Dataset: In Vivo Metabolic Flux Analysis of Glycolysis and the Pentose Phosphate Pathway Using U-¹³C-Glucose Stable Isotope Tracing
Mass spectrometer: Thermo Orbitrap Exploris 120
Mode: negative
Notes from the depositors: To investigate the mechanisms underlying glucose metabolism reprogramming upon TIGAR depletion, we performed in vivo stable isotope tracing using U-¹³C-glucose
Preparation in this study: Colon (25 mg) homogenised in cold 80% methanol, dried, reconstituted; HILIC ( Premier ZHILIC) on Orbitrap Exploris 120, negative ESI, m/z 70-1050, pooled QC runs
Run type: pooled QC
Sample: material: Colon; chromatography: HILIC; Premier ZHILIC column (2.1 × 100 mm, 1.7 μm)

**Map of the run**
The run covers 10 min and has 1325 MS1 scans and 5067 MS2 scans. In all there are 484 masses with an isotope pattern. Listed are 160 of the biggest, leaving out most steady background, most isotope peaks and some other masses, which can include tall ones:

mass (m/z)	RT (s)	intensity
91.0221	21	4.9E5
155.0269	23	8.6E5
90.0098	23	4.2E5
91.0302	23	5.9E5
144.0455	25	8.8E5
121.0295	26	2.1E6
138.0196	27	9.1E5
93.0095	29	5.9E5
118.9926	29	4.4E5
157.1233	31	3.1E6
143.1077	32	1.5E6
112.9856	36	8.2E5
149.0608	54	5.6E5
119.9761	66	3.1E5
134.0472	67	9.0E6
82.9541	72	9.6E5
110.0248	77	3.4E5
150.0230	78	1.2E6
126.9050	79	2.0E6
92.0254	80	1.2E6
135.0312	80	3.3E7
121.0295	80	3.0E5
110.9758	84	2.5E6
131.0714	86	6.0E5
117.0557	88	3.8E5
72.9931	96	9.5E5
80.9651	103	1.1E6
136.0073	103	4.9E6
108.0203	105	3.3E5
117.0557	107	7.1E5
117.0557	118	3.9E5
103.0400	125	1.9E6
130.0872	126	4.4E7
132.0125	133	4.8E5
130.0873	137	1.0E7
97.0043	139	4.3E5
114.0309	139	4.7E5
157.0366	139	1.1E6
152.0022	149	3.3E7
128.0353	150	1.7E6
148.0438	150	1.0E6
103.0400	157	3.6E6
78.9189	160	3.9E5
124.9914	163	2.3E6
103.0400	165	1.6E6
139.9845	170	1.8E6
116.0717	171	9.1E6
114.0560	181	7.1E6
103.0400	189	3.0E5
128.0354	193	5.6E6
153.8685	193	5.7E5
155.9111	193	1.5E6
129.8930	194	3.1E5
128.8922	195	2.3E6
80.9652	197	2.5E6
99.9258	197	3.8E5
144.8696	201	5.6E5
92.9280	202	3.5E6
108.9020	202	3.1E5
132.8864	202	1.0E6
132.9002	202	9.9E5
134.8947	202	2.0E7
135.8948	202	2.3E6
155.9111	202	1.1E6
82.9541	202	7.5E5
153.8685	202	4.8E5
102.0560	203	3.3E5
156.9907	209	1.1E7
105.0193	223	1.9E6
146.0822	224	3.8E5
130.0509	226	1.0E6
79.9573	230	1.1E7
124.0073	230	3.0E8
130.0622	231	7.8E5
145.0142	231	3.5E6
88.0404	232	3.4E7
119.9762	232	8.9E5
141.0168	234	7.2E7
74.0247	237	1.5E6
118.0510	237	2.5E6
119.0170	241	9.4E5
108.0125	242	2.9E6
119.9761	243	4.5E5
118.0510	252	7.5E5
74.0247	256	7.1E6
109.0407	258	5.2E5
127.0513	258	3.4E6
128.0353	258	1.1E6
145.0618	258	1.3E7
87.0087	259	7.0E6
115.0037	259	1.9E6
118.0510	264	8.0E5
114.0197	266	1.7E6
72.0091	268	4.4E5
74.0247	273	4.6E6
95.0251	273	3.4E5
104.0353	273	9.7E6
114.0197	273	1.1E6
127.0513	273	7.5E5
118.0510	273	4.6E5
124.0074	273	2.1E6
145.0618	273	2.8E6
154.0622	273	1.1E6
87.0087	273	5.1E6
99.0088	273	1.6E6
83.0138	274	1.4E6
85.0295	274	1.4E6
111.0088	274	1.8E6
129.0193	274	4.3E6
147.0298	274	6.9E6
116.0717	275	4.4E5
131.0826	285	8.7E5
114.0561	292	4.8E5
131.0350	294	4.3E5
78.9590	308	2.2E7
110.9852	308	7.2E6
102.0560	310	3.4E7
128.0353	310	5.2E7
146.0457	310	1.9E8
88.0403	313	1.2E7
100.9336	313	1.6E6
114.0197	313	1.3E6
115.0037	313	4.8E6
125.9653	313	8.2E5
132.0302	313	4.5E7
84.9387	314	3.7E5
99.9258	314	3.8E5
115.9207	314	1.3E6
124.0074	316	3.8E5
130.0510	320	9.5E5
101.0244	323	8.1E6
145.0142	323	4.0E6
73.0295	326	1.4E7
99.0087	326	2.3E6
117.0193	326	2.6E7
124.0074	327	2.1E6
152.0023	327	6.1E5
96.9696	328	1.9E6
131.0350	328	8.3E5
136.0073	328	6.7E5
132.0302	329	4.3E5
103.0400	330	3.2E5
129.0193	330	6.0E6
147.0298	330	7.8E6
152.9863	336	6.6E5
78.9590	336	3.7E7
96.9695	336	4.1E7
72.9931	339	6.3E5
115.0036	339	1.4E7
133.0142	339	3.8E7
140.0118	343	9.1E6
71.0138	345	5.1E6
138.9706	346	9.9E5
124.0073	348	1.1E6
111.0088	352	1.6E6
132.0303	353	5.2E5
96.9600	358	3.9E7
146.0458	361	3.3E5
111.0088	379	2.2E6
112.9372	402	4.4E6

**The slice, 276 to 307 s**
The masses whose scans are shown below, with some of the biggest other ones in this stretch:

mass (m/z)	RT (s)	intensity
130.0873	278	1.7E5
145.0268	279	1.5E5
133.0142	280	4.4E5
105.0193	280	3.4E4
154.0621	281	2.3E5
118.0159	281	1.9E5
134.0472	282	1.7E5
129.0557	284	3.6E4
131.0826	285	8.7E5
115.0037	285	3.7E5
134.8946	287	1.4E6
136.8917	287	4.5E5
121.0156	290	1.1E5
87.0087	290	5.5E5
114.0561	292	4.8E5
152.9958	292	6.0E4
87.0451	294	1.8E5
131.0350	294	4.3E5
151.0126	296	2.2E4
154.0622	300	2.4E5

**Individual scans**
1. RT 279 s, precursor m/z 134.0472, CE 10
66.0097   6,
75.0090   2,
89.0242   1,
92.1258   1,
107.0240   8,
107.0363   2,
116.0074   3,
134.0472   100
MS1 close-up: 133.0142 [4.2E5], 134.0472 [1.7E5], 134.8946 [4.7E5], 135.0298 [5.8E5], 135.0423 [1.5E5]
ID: Ion formula C5H4N5-; adduct and structure open.
Fragment ions:
  m/z 134.0472 precursor
  m/z 107.0363 C4H3N4- (HCN lost)

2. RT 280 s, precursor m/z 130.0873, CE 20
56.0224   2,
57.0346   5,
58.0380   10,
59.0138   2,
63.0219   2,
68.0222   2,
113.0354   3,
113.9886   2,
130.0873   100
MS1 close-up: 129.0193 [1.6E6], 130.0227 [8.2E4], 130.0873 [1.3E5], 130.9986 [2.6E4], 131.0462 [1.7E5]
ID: Ion formula C6H12NO2-; adduct and structure open.

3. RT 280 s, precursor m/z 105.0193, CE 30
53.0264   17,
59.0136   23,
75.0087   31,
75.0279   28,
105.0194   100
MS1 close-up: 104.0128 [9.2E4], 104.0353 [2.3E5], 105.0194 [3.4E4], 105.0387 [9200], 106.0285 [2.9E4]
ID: Ion formula C3H5O4-; adduct and structure open. Likely class: Organooxygen compounds.
Fragment ions:
  m/z 105.0194 precursor
  m/z 75.0087 C2H3O3- (CH2O lost)
  m/z 59.0136 C2H3O2- (CH2O2 lost)

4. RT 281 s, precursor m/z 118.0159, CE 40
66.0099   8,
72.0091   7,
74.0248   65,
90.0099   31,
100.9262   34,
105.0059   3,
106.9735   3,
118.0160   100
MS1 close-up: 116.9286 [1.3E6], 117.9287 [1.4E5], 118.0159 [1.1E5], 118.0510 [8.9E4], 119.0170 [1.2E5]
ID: Fragments with one fitting formula: 74.0248 C2H4NO2-, 72.0091 C2H2NO2-. No formula scored well. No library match. The spectrum may be mixed.

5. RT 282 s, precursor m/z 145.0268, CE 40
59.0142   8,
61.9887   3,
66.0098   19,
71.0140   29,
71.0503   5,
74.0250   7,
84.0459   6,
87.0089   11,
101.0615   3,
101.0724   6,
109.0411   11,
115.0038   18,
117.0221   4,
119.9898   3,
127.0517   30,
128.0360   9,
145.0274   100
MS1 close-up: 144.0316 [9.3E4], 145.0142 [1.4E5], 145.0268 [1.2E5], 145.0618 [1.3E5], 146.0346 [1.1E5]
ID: Tentative composition C5HN6-. The call may need more than this one scan. The spectrum may be mixed.

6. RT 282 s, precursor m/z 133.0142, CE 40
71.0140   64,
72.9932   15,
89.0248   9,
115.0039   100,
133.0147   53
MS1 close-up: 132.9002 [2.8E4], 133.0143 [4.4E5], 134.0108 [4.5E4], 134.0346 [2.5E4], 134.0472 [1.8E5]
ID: Ion formula C4H5O5-; adduct and structure open. Likely class: Hydroxy acids and derivatives.
Fragment ions:
  m/z 133.0147 precursor
  m/z 115.0039 C4H3O4- (H2O lost)
  m/z 89.0248 C3H5O3- (CO2 lost)
  m/z 72.9932 C2HO3- (C2H4O2 lost)
  m/z 71.0140 C3H3O2- (CH2O3 lost)

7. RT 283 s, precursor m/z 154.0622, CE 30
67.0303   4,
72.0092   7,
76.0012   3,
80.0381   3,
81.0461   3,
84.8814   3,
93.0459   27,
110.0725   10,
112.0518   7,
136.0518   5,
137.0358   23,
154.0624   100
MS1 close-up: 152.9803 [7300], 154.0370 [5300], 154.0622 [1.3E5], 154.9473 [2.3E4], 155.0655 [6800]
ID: [M-H]-, C6H9N3O2, NC(Cc1c[nH]cn1)C(=O)O, histidine [level 2]. Belongs to Carboxylic acids and derivatives.
Fragment ions:
  m/z 154.0624 precursor
  m/z 137.0358 C6H5N2O2- (NH3 lost)
  m/z 136.0518 C6H6N3O- (H2O lost)
  m/z 110.0725 C5H8N3- (CO2 lost)
  m/z 93.0459 C5H5N2- (CH3NO2 lost)
  m/z 81.0461 C4H5N2- (piece *Cc1c[nH]cn1)
  m/z 80.0381 C4H4N2-•
  m/z 72.0092 C2H2NO2- (C4H6N2 lost)

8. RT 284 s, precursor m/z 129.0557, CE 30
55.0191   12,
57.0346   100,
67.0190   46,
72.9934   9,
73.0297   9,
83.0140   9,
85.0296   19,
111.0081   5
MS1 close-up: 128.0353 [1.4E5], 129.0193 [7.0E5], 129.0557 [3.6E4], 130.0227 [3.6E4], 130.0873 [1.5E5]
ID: Ion formula C6H9O3-; adduct and structure open.
Fragment ions:
  m/z 85.0296 C4H5O2- (C2H4O lost)
  m/z 83.0140 C4H3O2- (C2H6O lost)
  m/z 73.0297 C3H5O2- (C3H4O lost)
  m/z 72.9934 C2HO3- (C4H8 lost)
  m/z 67.0190 C4H3O- (C2H6O2 lost)
  m/z 57.0346 C3H5O- (C3H4O2 lost)
  m/z 55.0191 C3H3O- (C3H6O2 lost)

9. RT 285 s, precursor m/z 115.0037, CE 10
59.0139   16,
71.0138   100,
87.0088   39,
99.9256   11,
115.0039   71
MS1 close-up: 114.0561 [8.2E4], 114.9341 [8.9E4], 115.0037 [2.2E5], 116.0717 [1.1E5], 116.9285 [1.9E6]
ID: C4H3O4-; most likely C4H4O4 as [M-H]-. No structure assigned.
Candidates for C4H4O4 [M-H]-, with the chance of each:
  Fumaric acid, O=C(O)C=CC(=O)O 31%
  3-hydroxy-4-oxobut-2-enoic acid, O=CC(O)=CC(=O)O 11%
  other 58%
Fragment ions:
  m/z 115.0039 precursor
  m/z 87.0088 C3H3O3- (CO lost)
  m/z 71.0138 C3H3O2- (CO2 lost)
  m/z 59.0139 C2H3O2- (C2O2 lost)

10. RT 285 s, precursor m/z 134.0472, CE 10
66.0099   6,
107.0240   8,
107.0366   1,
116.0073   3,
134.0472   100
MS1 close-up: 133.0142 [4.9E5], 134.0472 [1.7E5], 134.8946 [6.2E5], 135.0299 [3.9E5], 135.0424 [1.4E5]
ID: Ion formula C5H4N5-; adduct and structure open.
Fragment ions:
  m/z 134.0472 precursor
  m/z 107.0366 C4H3N4- (HCN lost)

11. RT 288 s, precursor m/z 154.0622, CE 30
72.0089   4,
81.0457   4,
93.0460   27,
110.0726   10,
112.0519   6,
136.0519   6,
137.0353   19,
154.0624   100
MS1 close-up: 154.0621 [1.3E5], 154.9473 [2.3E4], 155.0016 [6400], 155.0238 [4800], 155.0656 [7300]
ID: [M-H]-, C6H9N3O2, NC(Cc1c[nH]cn1)C(=O)O, histidine [level 2]. Belongs to Carboxylic acids and derivatives.
Fragment ions:
  m/z 154.0624 precursor
  m/z 137.0353 C6H5N2O2- (NH3 lost)
  m/z 136.0519 C6H6N3O- (H2O lost)
  m/z 110.0726 C5H8N3- (CO2 lost)
  m/z 93.0460 C5H5N2- (CH3NO2 lost)
  m/z 81.0457 C4H5N2- (piece *Cc1c[nH]cn1)
  m/z 72.0089 C2H2NO2- (C4H6N2 lost)

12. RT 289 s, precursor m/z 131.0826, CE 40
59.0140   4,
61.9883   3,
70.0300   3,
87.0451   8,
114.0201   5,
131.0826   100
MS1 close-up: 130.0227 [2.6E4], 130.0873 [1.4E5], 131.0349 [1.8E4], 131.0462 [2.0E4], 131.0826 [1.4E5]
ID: Ion formula C5H11N2O2-; adduct and structure open.
Fragment ions:
  m/z 131.0826 precursor
  m/z 87.0451 C4H7O2- (CH4N2 lost)
  m/z 70.0300 C3H4NO- (C2H7NO lost)
  m/z 59.0140 C2H3O2- (C3H8N2 lost)

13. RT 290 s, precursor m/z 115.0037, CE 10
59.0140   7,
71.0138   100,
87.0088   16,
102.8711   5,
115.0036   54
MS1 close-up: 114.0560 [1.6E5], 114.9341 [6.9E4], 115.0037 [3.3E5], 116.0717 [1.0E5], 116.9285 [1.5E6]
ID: C4H3O4-; most likely C4H4O4 as [M-H]-. No structure assigned.
Candidates for C4H4O4 [M-H]-, with the chance of each:
  Fumaric acid, O=C(O)C=CC(=O)O 31%
  3-hydroxy-4-oxobut-2-enoic acid, O=CC(O)=CC(=O)O 11%
  other 58%
Fragment ions:
  m/z 115.0036 precursor
  m/z 87.0088 C3H3O3- (CO lost)
  m/z 71.0138 C3H3O2- (CO2 lost)
  m/z 59.0140 C2H3O2- (C2O2 lost)

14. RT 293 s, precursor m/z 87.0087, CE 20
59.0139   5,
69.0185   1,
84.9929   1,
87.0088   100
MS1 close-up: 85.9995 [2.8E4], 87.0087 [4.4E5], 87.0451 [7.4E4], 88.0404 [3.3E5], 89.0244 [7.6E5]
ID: C3H3O3-; most likely C3H4O3 as [M-H]-. No structure assigned.
Candidates for C3H4O3 [M-H]-, with the chance of each:
  Pyruvic acid, CC(=O)C(=O)O 22%
  3-hydroxy-3-methyloxiran-2-one, CC1(O)OC1=O 4%
  other 74%
Fragment ions:
  m/z 87.0088 precursor
  m/z 59.0139 C2H3O2- (CO lost)

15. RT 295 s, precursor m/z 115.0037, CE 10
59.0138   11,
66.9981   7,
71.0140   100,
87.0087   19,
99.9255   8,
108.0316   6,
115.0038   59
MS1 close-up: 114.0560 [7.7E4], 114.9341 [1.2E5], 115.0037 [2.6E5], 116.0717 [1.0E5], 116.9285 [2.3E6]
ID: Ion formula C4H3O4-; adduct and structure open.
Fragment ions:
  m/z 115.0038 precursor
  m/z 87.0087 C3H3O3- (CO lost)
  m/z 71.0140 C3H3O2- (CO2 lost)
  m/z 59.0138 C2H3O2- (C2O2 lost)

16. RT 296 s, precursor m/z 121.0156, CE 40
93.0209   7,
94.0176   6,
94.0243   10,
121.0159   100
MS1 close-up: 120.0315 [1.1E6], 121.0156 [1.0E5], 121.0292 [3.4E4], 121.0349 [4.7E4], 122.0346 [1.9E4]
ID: Tentative composition C4HN4O-.

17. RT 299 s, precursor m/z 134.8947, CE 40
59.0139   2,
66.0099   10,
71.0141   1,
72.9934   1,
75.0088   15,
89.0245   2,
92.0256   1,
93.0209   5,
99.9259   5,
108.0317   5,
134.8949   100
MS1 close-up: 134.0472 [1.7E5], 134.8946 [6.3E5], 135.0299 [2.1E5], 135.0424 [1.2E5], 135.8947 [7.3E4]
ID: No formula scored well. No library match.

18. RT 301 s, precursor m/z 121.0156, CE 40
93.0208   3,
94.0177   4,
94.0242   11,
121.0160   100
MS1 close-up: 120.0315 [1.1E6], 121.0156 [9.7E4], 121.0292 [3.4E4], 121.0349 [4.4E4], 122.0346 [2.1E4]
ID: Tentative composition C4HN4O-. A better scan would help confirm this.

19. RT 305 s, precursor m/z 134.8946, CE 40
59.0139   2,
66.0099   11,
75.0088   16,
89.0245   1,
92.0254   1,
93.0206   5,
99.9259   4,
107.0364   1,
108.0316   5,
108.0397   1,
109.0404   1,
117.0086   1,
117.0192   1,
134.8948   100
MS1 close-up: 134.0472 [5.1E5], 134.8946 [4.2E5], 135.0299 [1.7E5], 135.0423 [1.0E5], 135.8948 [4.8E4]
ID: No formula scored well. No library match.

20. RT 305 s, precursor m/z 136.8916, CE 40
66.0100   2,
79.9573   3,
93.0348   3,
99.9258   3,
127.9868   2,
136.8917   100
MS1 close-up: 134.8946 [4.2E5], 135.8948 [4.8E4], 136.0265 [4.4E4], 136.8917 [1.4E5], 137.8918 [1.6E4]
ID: Reads as inorganic or metal-containing ion.

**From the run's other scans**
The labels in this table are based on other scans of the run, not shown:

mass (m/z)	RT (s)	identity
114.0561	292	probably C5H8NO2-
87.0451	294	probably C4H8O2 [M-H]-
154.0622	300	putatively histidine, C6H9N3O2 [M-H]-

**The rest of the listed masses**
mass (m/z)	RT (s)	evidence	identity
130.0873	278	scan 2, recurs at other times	probably C6H12NO2- (perhaps background, or a peak's tail)
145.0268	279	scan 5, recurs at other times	tentatively C5HN6- (the spectrum may be mixed) (perhaps background, or a peak's tail)
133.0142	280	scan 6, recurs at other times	C4H5O5- (perhaps background, or a peak's tail)
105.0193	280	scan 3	C3H5O4-
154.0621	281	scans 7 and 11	putatively histidine, C6H9N3O2 [M-H]-
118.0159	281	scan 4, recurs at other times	no label (perhaps background, or a peak's tail)
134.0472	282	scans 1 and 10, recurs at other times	C5H4N5- (perhaps background, or a peak's tail)
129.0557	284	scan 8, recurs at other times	C6H9O3- (perhaps background, or a peak's tail)
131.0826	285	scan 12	C5H11N2O2-
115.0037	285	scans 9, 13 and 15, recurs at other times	probably C4H4O4 [M-H]- (perhaps background, or a peak's tail)
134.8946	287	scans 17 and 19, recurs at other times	no label (perhaps background, or a peak's tail)
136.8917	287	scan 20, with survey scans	probably an isotope peak of 134.8946
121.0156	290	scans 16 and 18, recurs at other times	tentatively C4HN4O- (perhaps background, or a peak's tail)
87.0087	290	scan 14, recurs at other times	probably C3H4O3 [M-H]- (perhaps background, or a peak's tail)
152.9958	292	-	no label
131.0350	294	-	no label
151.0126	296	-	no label